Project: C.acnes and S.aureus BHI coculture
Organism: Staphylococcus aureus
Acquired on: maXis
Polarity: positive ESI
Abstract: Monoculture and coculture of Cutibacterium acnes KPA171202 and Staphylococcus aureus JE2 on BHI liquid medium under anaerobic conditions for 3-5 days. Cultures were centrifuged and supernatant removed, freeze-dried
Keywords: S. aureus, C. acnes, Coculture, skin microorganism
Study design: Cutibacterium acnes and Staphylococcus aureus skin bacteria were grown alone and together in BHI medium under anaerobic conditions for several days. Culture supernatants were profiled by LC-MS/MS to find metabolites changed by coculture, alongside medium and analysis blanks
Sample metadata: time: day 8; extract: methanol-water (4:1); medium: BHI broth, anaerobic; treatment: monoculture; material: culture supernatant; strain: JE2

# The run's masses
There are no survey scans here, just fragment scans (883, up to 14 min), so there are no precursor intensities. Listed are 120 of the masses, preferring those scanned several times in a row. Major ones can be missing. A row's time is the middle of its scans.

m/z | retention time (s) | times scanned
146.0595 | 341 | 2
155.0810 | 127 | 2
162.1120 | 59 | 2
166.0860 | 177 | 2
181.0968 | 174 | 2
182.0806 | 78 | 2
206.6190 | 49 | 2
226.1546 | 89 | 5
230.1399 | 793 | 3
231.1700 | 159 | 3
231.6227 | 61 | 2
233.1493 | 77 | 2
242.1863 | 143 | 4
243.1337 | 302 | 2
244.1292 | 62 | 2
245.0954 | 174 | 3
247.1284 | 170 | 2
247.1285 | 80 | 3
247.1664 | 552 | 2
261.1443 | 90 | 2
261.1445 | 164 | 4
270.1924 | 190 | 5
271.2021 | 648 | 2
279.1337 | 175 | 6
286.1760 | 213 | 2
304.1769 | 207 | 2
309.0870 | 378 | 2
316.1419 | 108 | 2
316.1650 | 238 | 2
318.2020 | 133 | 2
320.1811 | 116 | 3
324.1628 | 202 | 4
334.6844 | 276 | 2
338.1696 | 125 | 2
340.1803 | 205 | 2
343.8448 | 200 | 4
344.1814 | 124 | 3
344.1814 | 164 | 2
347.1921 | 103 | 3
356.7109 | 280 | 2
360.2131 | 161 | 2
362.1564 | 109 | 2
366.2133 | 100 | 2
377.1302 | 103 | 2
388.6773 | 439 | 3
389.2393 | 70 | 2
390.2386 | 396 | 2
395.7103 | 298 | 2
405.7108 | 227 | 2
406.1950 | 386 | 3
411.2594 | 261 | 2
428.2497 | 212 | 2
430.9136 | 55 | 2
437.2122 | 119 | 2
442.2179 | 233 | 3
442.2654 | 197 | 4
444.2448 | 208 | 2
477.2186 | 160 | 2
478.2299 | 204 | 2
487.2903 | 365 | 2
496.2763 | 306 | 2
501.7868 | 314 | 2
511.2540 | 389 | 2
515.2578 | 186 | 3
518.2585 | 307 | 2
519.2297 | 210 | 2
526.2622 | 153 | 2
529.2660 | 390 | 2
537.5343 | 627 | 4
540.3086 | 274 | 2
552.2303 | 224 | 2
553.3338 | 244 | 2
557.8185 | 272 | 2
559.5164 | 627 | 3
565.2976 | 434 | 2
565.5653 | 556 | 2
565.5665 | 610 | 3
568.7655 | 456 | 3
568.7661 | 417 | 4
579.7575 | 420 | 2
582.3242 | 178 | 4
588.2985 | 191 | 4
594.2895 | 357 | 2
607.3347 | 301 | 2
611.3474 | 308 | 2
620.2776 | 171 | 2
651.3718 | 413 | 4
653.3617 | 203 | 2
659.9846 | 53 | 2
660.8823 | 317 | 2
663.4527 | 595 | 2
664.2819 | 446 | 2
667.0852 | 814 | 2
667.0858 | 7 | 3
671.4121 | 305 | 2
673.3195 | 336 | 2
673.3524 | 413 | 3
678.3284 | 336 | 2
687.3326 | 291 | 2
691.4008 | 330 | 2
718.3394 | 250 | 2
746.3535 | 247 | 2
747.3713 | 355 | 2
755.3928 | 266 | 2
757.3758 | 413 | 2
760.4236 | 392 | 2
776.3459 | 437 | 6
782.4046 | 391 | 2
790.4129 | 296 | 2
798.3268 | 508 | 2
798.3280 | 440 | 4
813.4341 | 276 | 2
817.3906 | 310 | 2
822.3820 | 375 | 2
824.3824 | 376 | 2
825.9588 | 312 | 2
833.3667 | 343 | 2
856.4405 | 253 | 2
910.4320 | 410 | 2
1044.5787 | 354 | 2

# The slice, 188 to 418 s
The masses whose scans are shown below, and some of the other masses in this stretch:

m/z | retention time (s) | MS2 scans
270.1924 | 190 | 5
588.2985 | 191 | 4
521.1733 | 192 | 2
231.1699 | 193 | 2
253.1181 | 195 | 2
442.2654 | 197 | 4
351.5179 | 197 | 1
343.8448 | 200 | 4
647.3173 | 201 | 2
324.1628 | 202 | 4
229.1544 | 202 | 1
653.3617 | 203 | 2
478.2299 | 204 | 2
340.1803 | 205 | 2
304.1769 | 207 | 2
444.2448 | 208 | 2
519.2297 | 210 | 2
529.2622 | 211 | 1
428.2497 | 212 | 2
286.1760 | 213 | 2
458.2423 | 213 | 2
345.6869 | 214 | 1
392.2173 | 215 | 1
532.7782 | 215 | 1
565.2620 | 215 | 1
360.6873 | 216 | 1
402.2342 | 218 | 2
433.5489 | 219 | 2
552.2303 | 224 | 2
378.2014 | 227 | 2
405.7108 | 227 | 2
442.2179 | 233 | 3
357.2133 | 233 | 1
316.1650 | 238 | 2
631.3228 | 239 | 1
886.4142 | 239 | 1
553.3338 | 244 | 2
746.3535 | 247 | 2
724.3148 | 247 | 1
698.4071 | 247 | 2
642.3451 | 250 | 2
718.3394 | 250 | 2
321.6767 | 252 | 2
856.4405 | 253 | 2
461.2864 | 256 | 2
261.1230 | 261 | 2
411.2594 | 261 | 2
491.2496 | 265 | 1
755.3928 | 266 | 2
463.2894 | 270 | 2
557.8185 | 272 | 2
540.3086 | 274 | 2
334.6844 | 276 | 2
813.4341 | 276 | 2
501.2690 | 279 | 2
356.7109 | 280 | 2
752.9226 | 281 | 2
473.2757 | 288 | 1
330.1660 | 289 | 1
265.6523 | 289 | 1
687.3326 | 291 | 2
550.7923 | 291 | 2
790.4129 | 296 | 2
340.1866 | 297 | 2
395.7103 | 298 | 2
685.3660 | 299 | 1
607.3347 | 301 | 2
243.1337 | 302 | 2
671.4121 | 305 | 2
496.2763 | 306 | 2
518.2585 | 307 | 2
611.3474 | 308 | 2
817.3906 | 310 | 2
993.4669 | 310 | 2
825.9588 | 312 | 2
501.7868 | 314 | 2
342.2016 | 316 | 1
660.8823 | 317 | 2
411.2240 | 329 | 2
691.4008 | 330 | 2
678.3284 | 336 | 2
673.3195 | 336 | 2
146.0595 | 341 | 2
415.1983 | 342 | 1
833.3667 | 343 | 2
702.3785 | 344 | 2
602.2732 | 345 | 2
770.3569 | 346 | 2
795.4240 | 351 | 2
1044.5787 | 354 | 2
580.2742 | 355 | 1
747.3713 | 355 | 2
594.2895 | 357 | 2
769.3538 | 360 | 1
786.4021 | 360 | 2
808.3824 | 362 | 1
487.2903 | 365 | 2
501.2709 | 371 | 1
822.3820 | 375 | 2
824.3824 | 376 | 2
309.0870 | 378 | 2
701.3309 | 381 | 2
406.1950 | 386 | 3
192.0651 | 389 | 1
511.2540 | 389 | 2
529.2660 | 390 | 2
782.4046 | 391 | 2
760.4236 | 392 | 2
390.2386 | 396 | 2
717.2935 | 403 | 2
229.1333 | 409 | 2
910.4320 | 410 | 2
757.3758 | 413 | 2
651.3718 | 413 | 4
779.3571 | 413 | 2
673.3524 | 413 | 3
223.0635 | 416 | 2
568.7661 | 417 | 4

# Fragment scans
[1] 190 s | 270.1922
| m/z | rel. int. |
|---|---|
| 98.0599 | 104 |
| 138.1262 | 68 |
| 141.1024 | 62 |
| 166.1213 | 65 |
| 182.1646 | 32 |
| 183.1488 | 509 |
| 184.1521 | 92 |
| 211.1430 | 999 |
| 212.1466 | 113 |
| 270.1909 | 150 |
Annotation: [M+H]+ of C12H23N5O2; a weak lead is cyclo(L-Leu-Arg), CC(C)CC1NC(=O)C(CCCNC(=N)N)NC1=O or something close to it. Class: Carboxylic acids and derivatives.
Structure candidates for C12H23N5O2 [M+H]+, most likely first:
0.36 cyclo(L-Leu-Arg), CC(C)CC1NC(=O)C(CCCNC(=N)N)NC1=O
0.08 CCC(C)C1NC(=O)C(CCCNC(=N)N)NC1=O (in silico)
0.56 other
Peak formulas, by exact mass:
98.0599 = C5H8NO+
138.1262 = C9H16N+
141.1024 = C7H13N2O+
166.1213 = C10H16NO+
183.1488 = C10H19N2O+
211.1430 = C11H19N2O2+
270.1909 = precursor

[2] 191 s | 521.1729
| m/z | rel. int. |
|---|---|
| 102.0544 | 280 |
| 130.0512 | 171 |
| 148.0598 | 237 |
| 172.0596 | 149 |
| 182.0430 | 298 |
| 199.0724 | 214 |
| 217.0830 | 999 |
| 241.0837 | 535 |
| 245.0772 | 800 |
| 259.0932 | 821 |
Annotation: Ion C19H29N4O13+, likely [M+H]+ of C19H28N4O13; structure open.
Structure candidates for C19H28N4O13 [M+H]+, most likely first:
0.09 NC(CC(=O)O)C(=O)NC(CCC(=O)O)C(=O)NC(CCC(=O)O)C(=O)NC(CCC(=O)O)C(=O)O (in silico)
0.03 NC(CC(=O)O)C(=O)NC(CCC(=O)O)C(=O)NC(CCC(=O)NC(CCC(=O)O)C(=O)O)C(=O)O (in silico)
0.88 other
Peak formulas, by exact mass:
102.0544 = C4H8NO2+
130.0512 = C8H6N2+•
148.0598 = C5H10NO4+
172.0596 = C7H10NO4+
182.0430 = C6H6N4O3+•
199.0724 = C11H9N3O+•
217.0830 = C11H11N3O2+•
259.0932 = C13H13N3O3+•

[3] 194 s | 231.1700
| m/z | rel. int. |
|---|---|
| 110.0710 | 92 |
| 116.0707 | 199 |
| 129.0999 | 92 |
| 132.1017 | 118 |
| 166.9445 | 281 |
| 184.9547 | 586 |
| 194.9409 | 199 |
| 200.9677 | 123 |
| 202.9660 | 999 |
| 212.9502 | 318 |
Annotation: Likely inorganic or metal-containing ion.

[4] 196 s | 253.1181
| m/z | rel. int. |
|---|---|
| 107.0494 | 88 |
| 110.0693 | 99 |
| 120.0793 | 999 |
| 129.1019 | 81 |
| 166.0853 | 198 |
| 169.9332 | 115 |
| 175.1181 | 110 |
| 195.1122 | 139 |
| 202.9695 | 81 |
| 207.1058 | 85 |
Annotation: Ion C12H17N2O4+, likely [M+H]+ of C12H16N2O4; structure open. Class: Carboxylic acids and derivatives.
Peak formulas, by exact mass:
107.0494 = C7H7O+
120.0793 = C8H10N+
129.1019 = C6H13N2O+
166.0853 = C9H12NO2+
195.1122 = C10H15N2O2+

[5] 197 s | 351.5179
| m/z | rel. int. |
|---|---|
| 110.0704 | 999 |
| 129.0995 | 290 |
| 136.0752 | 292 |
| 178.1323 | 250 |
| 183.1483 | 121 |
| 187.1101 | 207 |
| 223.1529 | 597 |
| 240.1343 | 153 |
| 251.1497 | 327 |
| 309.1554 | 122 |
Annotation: Low-mass fragments fit 136.0752 C8H10NO+, 110.0704 C5H8N3+. No formula scored well. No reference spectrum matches.

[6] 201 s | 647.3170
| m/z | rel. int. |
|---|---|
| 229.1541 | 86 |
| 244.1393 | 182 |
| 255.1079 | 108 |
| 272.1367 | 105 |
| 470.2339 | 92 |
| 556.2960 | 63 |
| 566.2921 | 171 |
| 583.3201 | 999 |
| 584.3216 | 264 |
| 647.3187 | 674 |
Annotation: Ion formula probably C26H47N8O9S+.

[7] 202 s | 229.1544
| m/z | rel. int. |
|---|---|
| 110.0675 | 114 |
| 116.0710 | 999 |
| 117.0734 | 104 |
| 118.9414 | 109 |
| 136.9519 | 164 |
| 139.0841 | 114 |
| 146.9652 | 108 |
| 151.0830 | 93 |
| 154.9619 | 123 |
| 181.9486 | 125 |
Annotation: Ion C11H21N2O3+, likely [M+H]+ of C11H20N2O3; structure open. A better scan would help confirm this.
Peak formulas, by exact mass:
116.0710 = C5H10NO2+

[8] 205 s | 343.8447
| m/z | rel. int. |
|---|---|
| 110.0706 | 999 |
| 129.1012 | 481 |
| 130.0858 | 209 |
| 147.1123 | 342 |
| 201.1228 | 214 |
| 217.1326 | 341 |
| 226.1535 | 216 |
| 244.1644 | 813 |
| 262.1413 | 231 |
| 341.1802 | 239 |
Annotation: Low-mass fragments fit 130.0858 C6H12NO2+, 110.0706 C5H8N3+. No formula scored well. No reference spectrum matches.

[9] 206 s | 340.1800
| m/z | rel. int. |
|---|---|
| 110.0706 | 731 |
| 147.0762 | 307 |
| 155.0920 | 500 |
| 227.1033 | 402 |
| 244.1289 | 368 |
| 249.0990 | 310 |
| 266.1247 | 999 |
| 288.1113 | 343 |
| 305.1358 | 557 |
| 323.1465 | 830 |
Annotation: Low-mass fragments fit 155.0920 C6H11N4O+, 110.0706 C5H8N3+. No formula scored well. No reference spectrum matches.

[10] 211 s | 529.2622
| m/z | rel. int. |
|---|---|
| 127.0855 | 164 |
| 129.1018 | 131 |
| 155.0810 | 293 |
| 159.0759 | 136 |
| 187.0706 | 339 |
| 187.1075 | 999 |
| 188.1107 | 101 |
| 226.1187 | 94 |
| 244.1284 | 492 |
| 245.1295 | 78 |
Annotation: Ion formula probably C22H37N6O9+.
Structure candidates for C22H36N6O9 [M+H]+, most likely first:
0.12 CC(NC(=O)C1CCCN1C(=O)CNC(=O)C(NC(=O)C(CCC(=O)O)NC(=O)CN)C(C)C)C(=O)O (in silico)
0.88 other
Peak formulas, by exact mass:
127.0855 = C6H11N2O+
129.1018 = C6H13N2O+
155.0810 = C7H11N2O2+
159.0759 = C6H11N2O3+
187.0706 = C7H11N2O4+
187.1075 = C8H15N2O3+
244.1284 = C10H18N3O4+

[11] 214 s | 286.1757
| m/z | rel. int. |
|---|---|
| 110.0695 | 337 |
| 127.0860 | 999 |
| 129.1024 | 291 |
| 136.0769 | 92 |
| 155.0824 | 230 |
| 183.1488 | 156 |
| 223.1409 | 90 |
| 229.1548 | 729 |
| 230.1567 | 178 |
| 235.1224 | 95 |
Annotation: Ion C13H24N3O4+, likely [M+H]+ of C13H23N3O4; structure open.

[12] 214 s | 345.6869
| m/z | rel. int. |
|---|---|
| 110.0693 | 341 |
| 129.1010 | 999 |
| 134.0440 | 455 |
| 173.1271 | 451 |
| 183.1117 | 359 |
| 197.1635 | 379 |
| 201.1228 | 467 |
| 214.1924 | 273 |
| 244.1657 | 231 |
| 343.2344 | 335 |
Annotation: No formula scored well. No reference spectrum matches.

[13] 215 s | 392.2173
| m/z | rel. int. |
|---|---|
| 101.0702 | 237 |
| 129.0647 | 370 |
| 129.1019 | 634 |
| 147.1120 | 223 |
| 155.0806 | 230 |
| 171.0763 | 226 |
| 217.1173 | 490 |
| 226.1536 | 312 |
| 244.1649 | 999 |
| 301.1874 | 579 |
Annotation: Ion formula probably C20H30N3O5+. The call may need more than this one scan.
Peak formulas, by exact mass:
101.0702 = C4H9N2O+
129.0647 = C5H9N2O2+
129.1019 = C6H13N2O+
147.1120 = C6H15N2O2+
155.0806 = C7H11N2O2+
171.0763 = C7H11N2O3+
217.1173 = C9H17N2O4+
226.1536 = C11H20N3O2+
244.1649 = C11H22N3O3+

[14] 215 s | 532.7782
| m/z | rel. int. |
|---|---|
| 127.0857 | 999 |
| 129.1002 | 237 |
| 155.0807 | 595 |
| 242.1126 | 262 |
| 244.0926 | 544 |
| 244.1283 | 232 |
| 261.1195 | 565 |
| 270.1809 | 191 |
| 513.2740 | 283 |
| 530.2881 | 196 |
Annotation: Low-mass fragments fit 155.0807 C7H11N2O2+. No formula scored well. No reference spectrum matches.

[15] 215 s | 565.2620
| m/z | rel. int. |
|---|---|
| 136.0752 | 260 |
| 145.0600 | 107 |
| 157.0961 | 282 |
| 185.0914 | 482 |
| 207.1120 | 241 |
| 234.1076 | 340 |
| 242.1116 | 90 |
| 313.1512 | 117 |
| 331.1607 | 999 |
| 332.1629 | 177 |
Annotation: Ion C25H37N6O9+, likely [M+H]+ of C25H36N6O9; structure open. Class: Polypeptides.
Structure candidates for C25H36N6O9 [M+H]+, most likely first:
0.11 CC(N)C(=O)NC(Cc1ccc(O)cc1)C(=O)N1CCCC1C(=O)NC(CO)C(=O)NCC(=O)NC(C)C(=O)O (in silico)
0.89 other
Peak formulas, by exact mass:
136.0752 = C8H10NO+
145.0600 = C5H9N2O3+
157.0961 = C7H13N2O2+
185.0914 = C8H13N2O3+
207.1120 = C11H15N2O2+
234.1076 = C8H16N3O5+
242.1116 = C10H16N3O4+
331.1607 = C13H23N4O6+

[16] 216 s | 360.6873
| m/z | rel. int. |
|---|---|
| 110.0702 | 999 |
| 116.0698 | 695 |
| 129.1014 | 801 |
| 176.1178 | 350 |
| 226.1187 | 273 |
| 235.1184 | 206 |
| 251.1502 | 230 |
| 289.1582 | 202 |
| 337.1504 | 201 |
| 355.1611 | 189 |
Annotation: Low-mass fragments fit 116.0698 C5H10NO2+, 110.0702 C5H8N3+. No formula scored well. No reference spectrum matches.

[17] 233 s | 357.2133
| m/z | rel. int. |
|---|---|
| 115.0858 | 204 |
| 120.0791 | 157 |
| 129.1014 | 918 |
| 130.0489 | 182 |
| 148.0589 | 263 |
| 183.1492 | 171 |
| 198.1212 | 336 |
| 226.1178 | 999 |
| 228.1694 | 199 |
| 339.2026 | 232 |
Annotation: Ion C16H29N4O5+, likely [M+H]+ of C16H28N4O5; structure open.
Structure candidates for C16H28N4O5 [M+H]+, most likely first:
0.16 Pro-Gln-Ile, CCC(C)C(NC(=O)C(CCC(N)=O)NC(=O)C1CCCN1)C(=O)O
0.84 other
Peak formulas, by exact mass:
115.0858 = C5H11N2O+
129.1014 = C6H13N2O+
130.0489 = C5H8NO3+
148.0589 = C5H10NO4+
183.1492 = C10H19N2O+
226.1178 = C10H16N3O3+
228.1694 = C11H22N3O2+
339.2026 = C16H27N4O4+

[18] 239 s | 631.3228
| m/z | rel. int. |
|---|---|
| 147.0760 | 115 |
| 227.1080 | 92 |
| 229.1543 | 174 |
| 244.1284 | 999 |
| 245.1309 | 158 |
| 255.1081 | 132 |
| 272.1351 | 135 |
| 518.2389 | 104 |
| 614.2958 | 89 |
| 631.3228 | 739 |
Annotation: Ion C26H47N8O8S+, likely [M+H]+ of C26H46N8O8S; structure open. A better scan would help confirm this.
Peak formulas, by exact mass:
147.0760 = C5H11N2O3+
229.1543 = C11H21N2O3+
614.2958 = C26H44N7O8S+
631.3228 = precursor

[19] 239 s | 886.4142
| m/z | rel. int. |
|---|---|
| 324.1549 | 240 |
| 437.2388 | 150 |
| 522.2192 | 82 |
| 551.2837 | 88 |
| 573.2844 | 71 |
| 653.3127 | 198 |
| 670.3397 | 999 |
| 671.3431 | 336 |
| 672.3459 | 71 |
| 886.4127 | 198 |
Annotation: Ion C37H60N9O16+, likely [M+H]+ of C37H59N9O16; structure open.

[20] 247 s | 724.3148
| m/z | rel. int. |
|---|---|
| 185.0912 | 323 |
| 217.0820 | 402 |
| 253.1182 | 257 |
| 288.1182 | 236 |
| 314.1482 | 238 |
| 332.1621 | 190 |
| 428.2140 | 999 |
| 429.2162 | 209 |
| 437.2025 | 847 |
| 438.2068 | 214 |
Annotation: Ion C31H46N7O13+, likely [M+H]+ of C31H45N7O13; structure open. Class: Polypeptides.
Structure candidates for C31H45N7O13 [M+H]+, most likely first:
0.16 CC(NC(=O)C(CCC(=O)O)NC(=O)C(N)CO)C(=O)N1CCCC1C(=O)NC(CO)C(=O)NC(Cc1ccccc1)C(=O)NC(CO)C(=O)O (in silico)
0.04 CC(NC(=O)C(CO)NC(=O)C(N)CCC(=O)O)C(=O)N1CCCC1C(=O)NC(CO)C(=O)NC(Cc1ccccc1)C(=O)NC(CO)C(=O)O (in silico)
0.80 other
Peak formulas, by exact mass:
185.0912 = C8H13N2O3+
217.0820 = C9H9N6O+
314.1482 = C17H20N3O3+
332.1621 = C22H22NO2+

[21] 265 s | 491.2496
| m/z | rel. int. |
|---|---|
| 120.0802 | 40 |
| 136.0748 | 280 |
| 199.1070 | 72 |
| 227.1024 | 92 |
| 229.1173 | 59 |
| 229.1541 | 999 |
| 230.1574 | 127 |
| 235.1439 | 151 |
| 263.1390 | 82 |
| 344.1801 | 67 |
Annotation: Ion formula probably C24H35N4O7+.
Peak formulas, by exact mass:
120.0802 = C8H10N+
136.0748 = C8H10NO+
199.1070 = C9H15N2O3+
227.1024 = C10H15N2O4+
229.1173 = C10H17N2O4+
229.1541 = C11H21N2O3+
235.1439 = C13H19N2O2+
344.1801 = C15H26N3O6+

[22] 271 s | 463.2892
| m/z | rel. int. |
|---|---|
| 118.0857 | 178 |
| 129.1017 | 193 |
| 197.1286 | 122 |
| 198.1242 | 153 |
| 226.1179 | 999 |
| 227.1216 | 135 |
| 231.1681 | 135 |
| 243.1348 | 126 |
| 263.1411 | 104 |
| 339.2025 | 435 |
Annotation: Low-mass fragments fit 129.1017 C6H13N2O+, 118.0857 C5H12NO2+. No formula scored well. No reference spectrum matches.

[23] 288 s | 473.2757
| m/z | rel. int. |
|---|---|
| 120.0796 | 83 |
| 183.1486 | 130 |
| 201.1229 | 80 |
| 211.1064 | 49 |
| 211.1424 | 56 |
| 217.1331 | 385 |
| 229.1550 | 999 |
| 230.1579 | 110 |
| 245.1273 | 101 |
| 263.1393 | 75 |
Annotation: Ion C25H37N4O5+, likely [M+H]+ of C25H36N4O5; structure open.

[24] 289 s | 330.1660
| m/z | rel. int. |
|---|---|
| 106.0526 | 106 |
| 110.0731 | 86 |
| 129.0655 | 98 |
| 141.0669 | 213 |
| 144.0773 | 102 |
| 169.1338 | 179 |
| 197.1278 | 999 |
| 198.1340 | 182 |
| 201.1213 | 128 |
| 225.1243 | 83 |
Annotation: Ion C14H24N3O6+, likely [M+H]+ of C14H23N3O6; structure open.
Peak formulas, by exact mass:
106.0526 = C6H6N2+•
129.0655 = C5H9N2O2+
169.1338 = C9H17N2O+
197.1278 = C10H17N2O2+

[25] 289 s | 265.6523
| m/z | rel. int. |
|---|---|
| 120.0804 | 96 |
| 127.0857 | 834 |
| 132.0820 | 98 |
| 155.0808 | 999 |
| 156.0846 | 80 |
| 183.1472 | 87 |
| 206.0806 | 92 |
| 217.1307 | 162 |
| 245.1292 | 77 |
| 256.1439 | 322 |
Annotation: No formula scored well. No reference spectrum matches.

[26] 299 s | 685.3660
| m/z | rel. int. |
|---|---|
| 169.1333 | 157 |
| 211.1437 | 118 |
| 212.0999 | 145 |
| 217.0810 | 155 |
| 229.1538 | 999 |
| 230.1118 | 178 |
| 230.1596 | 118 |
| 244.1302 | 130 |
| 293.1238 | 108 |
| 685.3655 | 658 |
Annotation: Low-mass fragments fit 169.1333 C9H17N2O+. No formula scored well. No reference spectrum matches.

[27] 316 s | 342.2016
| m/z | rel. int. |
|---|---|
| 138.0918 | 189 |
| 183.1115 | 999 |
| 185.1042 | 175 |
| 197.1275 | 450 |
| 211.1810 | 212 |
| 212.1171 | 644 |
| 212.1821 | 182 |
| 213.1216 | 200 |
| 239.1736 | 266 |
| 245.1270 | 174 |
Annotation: Ion C16H28N3O5+, likely [M+H]+ of C16H27N3O5; structure open.
Peak formulas, by exact mass:
183.1115 = C9H15N2O2+
197.1275 = C10H17N2O2+
212.1171 = C13H14N3+
239.1736 = C13H23N2O2+
245.1270 = C14H17N2O2+

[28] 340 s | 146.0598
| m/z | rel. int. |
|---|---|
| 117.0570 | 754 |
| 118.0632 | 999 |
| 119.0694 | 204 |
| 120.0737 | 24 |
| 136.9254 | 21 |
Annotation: Ion formula probably C9H8NO+. The call may need more than this one scan.

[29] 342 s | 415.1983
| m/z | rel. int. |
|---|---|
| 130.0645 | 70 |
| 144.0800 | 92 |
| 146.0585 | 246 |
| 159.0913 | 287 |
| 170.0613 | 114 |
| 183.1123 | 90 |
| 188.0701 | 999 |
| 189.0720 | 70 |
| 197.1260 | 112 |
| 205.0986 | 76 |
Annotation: Low-mass fragments fit 159.0913 C10H11N2+, 144.0800 C10H10N+, 130.0645 C9H8N+. No formula scored well. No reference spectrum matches.

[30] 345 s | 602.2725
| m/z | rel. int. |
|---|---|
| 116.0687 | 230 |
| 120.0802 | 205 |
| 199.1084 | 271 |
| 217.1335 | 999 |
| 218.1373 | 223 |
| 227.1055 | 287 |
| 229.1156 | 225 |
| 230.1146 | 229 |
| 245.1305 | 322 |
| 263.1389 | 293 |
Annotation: Low-mass fragments fit 120.0802 C8H10N+. No formula scored well. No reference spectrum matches.

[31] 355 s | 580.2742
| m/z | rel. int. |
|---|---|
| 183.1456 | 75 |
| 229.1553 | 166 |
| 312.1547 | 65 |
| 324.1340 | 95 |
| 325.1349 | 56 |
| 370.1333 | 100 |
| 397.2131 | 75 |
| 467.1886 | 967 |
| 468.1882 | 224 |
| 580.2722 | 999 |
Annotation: Ion C28H39N5NaO7+, likely [M+Na]+ of C28H39N5O7; structure open. Class: Polypeptides. A better scan would help confirm this.
Structure candidates for C28H39N5O7 [M+Na]+, most likely first:
0.12 CCC(C)C(NC(=O)C1CCCN1C(=O)C(Cc1ccccc1)NC(=O)C(C)NC(=O)C1CCC(=O)N1)C(=O)O (in silico)
0.05 CC(C)CC(NC(=O)C1CCCN1C(=O)C(Cc1ccccc1)NC(=O)C(C)NC(=O)C1CCC(=O)N1)C(=O)O (in silico)
0.83 other
Peak formulas, by exact mass:
183.1456 = C8H20N2NaO+
229.1553 = C14H22NaO+
325.1349 = C13H22N2NaO6+
580.2722 = precursor

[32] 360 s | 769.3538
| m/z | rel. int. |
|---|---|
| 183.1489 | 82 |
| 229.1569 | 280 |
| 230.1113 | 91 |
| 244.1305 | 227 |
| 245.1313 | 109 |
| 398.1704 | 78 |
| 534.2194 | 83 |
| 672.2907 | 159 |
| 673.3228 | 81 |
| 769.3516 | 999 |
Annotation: Ion formula probably C39H50N6NaO9+. This ion alone may not settle the call.
Peak formulas, by exact mass:
183.1489 = C10H19N2O+
229.1569 = C16H21O+
244.1305 = C13H19NNaO2+
672.2907 = C37H42N3O9+
673.3228 = C37H45N4O8+
769.3516 = precursor

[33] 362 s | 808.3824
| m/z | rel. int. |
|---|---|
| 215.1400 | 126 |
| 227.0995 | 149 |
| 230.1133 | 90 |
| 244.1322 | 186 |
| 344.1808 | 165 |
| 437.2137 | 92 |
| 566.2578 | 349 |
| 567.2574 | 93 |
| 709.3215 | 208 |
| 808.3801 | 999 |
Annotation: Ion C38H55N7NaO11+, likely [M+Na]+ of C38H55N7O11; structure open. This ion alone may not settle the call.
Peak formulas, by exact mass:
215.1400 = C13H20NaO+
244.1322 = C15H18NO2+
808.3801 = precursor

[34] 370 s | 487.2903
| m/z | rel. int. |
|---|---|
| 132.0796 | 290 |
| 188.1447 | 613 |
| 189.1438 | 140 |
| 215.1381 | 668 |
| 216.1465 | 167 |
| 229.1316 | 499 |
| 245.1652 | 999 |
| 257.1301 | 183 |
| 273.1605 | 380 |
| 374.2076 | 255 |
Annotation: Ion formula probably C26H39N4O5+. A better scan would help confirm this.

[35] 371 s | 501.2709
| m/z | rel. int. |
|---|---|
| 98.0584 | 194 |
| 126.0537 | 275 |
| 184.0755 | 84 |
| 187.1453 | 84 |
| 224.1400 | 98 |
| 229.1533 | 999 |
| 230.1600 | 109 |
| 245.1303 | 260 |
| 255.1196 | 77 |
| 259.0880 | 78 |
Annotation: Ion formula probably C26H37N4O6+. A better scan would help confirm this.
Peak formulas, by exact mass:
126.0537 = C6H8NO2+
184.0755 = C12H10NO+
229.1533 = C11H21N2O3+
245.1303 = C19H17+

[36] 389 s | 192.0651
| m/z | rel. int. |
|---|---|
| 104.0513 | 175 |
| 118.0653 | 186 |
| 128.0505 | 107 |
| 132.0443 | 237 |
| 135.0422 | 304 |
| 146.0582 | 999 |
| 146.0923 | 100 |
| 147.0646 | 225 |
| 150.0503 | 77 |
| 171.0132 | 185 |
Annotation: Ion C10H10NO3+, likely [M+H]+ of C10H9NO3; structure open.

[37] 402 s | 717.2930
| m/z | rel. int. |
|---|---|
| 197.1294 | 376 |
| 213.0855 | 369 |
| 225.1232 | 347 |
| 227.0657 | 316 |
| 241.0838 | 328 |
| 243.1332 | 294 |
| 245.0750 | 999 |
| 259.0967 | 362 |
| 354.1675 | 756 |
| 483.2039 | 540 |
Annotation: Ion C29H45N6O15+, likely [M+H]+ of C29H44N6O15; structure open. A better scan would help confirm this.
Peak formulas, by exact mass:
213.0855 = C9H13N2O4+
225.1232 = C11H17N2O3+
245.0750 = C9H13N2O6+
259.0967 = C16H11N4+
354.1675 = C21H24NO4+

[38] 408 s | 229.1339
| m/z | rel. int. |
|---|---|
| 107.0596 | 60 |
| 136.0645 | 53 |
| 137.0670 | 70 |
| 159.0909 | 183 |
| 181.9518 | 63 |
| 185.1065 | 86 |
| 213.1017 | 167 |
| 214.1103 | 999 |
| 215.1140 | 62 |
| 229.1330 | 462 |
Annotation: Ion formula probably C14H17N2O+. A better scan would help confirm this.

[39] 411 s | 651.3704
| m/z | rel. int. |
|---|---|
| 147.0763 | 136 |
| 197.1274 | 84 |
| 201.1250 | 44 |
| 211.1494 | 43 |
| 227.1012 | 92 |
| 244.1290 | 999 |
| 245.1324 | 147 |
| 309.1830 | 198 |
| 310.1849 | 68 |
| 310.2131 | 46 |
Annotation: Ion C31H51N6O9+, likely [M+H]+ of C31H50N6O9; structure open.
Peak formulas, by exact mass:
147.0763 = C5H11N2O3+
197.1274 = C10H17N2O2+
227.1012 = C10H15N2O4+
244.1290 = C10H18N3O4+
309.1830 = C21H25O2+

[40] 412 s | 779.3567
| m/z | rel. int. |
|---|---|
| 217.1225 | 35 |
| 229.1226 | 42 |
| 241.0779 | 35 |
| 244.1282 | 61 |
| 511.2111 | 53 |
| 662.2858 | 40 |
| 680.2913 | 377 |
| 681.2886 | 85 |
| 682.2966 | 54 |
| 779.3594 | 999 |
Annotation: Ion formula probably C37H52N6NaO11+. This ion alone may not settle the call.
Peak formulas, by exact mass:
244.1282 = C10H18N3O4+
680.2913 = C34H42N5O10+
779.3594 = precursor

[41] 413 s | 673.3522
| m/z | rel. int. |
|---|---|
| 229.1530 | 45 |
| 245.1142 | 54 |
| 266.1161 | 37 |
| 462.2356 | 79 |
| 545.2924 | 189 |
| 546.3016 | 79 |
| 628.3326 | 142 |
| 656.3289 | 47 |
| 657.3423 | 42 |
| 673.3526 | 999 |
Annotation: Comes out with scan 39, and the two masses fit one molecule, C31H50N6O9, as [M+H]+ there and [M+Na]+ here. The ion is then C31H50N6NaO9+.
Peak formulas, by exact mass:
229.1530 = C11H21N2O3+
266.1161 = C17H16NO2+
673.3526 = precursor

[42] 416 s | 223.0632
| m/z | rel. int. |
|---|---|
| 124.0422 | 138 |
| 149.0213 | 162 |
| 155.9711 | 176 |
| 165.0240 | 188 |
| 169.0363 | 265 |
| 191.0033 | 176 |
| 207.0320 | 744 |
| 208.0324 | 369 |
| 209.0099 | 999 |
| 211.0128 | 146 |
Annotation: Likely metal adduct ion.

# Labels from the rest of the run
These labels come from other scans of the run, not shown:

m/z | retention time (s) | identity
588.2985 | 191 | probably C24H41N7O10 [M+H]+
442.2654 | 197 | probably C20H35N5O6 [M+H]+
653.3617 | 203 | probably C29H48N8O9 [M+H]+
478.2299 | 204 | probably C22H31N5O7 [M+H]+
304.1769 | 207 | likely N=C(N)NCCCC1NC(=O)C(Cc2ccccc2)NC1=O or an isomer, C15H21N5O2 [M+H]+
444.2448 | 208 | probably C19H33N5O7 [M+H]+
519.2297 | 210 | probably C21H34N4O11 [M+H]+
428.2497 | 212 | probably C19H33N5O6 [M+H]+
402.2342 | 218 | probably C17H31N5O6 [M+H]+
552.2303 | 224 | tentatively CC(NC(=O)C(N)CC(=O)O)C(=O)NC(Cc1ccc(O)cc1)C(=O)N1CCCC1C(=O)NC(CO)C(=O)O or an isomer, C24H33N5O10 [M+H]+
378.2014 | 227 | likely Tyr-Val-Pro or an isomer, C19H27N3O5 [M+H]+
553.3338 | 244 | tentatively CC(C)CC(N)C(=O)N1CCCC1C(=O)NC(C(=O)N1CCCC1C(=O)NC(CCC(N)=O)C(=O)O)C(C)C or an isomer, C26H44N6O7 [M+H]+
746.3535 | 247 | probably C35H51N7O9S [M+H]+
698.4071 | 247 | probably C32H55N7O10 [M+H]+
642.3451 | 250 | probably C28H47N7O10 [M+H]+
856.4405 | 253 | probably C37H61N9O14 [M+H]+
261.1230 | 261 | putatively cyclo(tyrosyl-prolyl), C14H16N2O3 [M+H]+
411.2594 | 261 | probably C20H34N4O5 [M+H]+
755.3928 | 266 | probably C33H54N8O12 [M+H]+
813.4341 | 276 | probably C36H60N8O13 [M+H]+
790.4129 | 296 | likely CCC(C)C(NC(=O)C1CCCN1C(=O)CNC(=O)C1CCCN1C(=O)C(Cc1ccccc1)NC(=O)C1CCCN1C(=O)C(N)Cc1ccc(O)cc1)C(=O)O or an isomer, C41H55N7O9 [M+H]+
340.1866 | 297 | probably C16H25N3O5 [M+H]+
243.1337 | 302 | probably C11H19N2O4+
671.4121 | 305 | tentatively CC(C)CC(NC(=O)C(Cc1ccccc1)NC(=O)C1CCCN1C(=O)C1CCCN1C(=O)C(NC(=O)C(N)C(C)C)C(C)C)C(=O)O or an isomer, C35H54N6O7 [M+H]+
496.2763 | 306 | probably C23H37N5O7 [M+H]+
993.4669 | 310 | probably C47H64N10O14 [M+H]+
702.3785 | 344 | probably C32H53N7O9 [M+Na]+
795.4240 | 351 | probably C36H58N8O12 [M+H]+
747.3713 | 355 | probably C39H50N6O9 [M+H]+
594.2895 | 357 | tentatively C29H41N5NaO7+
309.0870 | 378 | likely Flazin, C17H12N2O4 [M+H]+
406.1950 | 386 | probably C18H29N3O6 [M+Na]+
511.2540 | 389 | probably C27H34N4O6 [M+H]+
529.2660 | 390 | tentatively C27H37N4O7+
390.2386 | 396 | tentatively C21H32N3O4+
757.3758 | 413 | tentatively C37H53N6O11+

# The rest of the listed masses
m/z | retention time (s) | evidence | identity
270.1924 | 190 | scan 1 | tentatively cyclo(L-Leu-Arg) or an isomer, C12H23N5O2 [M+H]+
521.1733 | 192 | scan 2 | probably C19H28N4O13 [M+H]+
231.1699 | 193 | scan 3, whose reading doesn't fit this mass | not assigned
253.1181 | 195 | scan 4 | probably C12H16N2O4 [M+H]+
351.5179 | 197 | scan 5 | not assigned
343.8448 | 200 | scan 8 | not assigned
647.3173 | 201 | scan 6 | tentatively C26H47N8O9S+
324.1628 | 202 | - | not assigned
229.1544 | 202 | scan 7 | probably C11H20N2O3 [M+H]+
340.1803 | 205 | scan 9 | not assigned
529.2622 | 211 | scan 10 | tentatively C22H37N6O9+
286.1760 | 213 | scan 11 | probably C13H23N3O4 [M+H]+
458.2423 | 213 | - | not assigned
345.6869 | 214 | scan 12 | not assigned
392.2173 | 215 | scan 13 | tentatively C20H30N3O5+
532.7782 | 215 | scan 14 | not assigned
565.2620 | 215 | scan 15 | probably C25H36N6O9 [M+H]+
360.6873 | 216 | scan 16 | not assigned
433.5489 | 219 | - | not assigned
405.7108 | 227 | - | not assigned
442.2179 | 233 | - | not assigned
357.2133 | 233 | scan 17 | probably C16H28N4O5 [M+H]+
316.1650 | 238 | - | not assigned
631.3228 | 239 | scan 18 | probably C26H46N8O8S [M+H]+
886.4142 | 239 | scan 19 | probably C37H59N9O16 [M+H]+
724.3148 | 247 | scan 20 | probably C31H45N7O13 [M+H]+
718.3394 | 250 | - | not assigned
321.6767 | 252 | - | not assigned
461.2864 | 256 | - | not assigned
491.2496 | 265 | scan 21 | tentatively C24H35N4O7+
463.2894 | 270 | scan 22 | not assigned
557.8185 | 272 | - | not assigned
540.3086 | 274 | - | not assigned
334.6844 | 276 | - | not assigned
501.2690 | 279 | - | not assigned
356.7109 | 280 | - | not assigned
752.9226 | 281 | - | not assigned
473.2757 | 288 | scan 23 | probably C25H36N4O5 [M+H]+
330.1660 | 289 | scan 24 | probably C14H23N3O6 [M+H]+
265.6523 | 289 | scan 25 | not assigned
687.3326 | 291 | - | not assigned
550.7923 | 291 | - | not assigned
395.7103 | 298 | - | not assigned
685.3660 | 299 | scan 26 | not assigned
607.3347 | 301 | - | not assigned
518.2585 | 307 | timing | probably [M+Na]+ of the molecule that gives 496.2763 (C23H37N5O7)
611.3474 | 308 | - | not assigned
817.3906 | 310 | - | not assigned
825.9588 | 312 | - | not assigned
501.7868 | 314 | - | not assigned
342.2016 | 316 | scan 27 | probably C16H27N3O5 [M+H]+
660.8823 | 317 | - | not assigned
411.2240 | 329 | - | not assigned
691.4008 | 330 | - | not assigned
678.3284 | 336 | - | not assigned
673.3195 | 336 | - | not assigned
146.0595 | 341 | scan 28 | tentatively C9H8NO+
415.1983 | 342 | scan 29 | not assigned
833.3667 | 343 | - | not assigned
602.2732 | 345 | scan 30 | not assigned
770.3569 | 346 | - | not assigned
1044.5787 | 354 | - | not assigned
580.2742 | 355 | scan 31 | probably C28H39N5O7 [M+Na]+
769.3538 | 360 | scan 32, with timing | probably [M+Na]+ of the molecule that gives 747.3713 (C39H50N6O9)
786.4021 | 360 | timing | probably [M+H]+ of the molecule that gives 808.3824 (C38H55N7O11)
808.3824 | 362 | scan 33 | probably C38H55N7O11 [M+Na]+
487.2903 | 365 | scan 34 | tentatively C26H39N4O5+
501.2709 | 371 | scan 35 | tentatively C26H37N4O6+
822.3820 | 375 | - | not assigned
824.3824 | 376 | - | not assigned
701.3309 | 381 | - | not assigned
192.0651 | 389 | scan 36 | probably C10H9NO3 [M+H]+
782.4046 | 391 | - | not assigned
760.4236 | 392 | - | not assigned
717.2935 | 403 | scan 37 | probably C29H44N6O15 [M+H]+
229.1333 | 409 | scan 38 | tentatively C14H17N2O+
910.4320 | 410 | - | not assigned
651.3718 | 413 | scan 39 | probably C31H50N6O9 [M+H]+
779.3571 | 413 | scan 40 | tentatively C37H52N6NaO11+
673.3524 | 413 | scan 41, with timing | probably [M+Na]+ of the molecule that gives 651.3718 (C31H50N6O9)
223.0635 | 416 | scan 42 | probably a metal adduct ion
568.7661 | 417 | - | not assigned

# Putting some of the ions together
- At 306 s, 2 masses probably come from one molecule, C23H37N5O7: 496.2763 [M+H]+ and 518.2585 [M+Na]+.
- At 355 s, 2 masses probably come from one molecule, C39H50N6O9: 747.3713 [M+H]+ and 769.3538 [M+Na]+.
- At 362 s, 2 masses probably come from one molecule, C38H55N7O11: 808.3824 [M+Na]+ and 786.4021 [M+H]+.
- At 413 s, 2 masses probably come from one molecule, C31H50N6O9: 651.3718 [M+H]+ and 673.3524 [M+Na]+.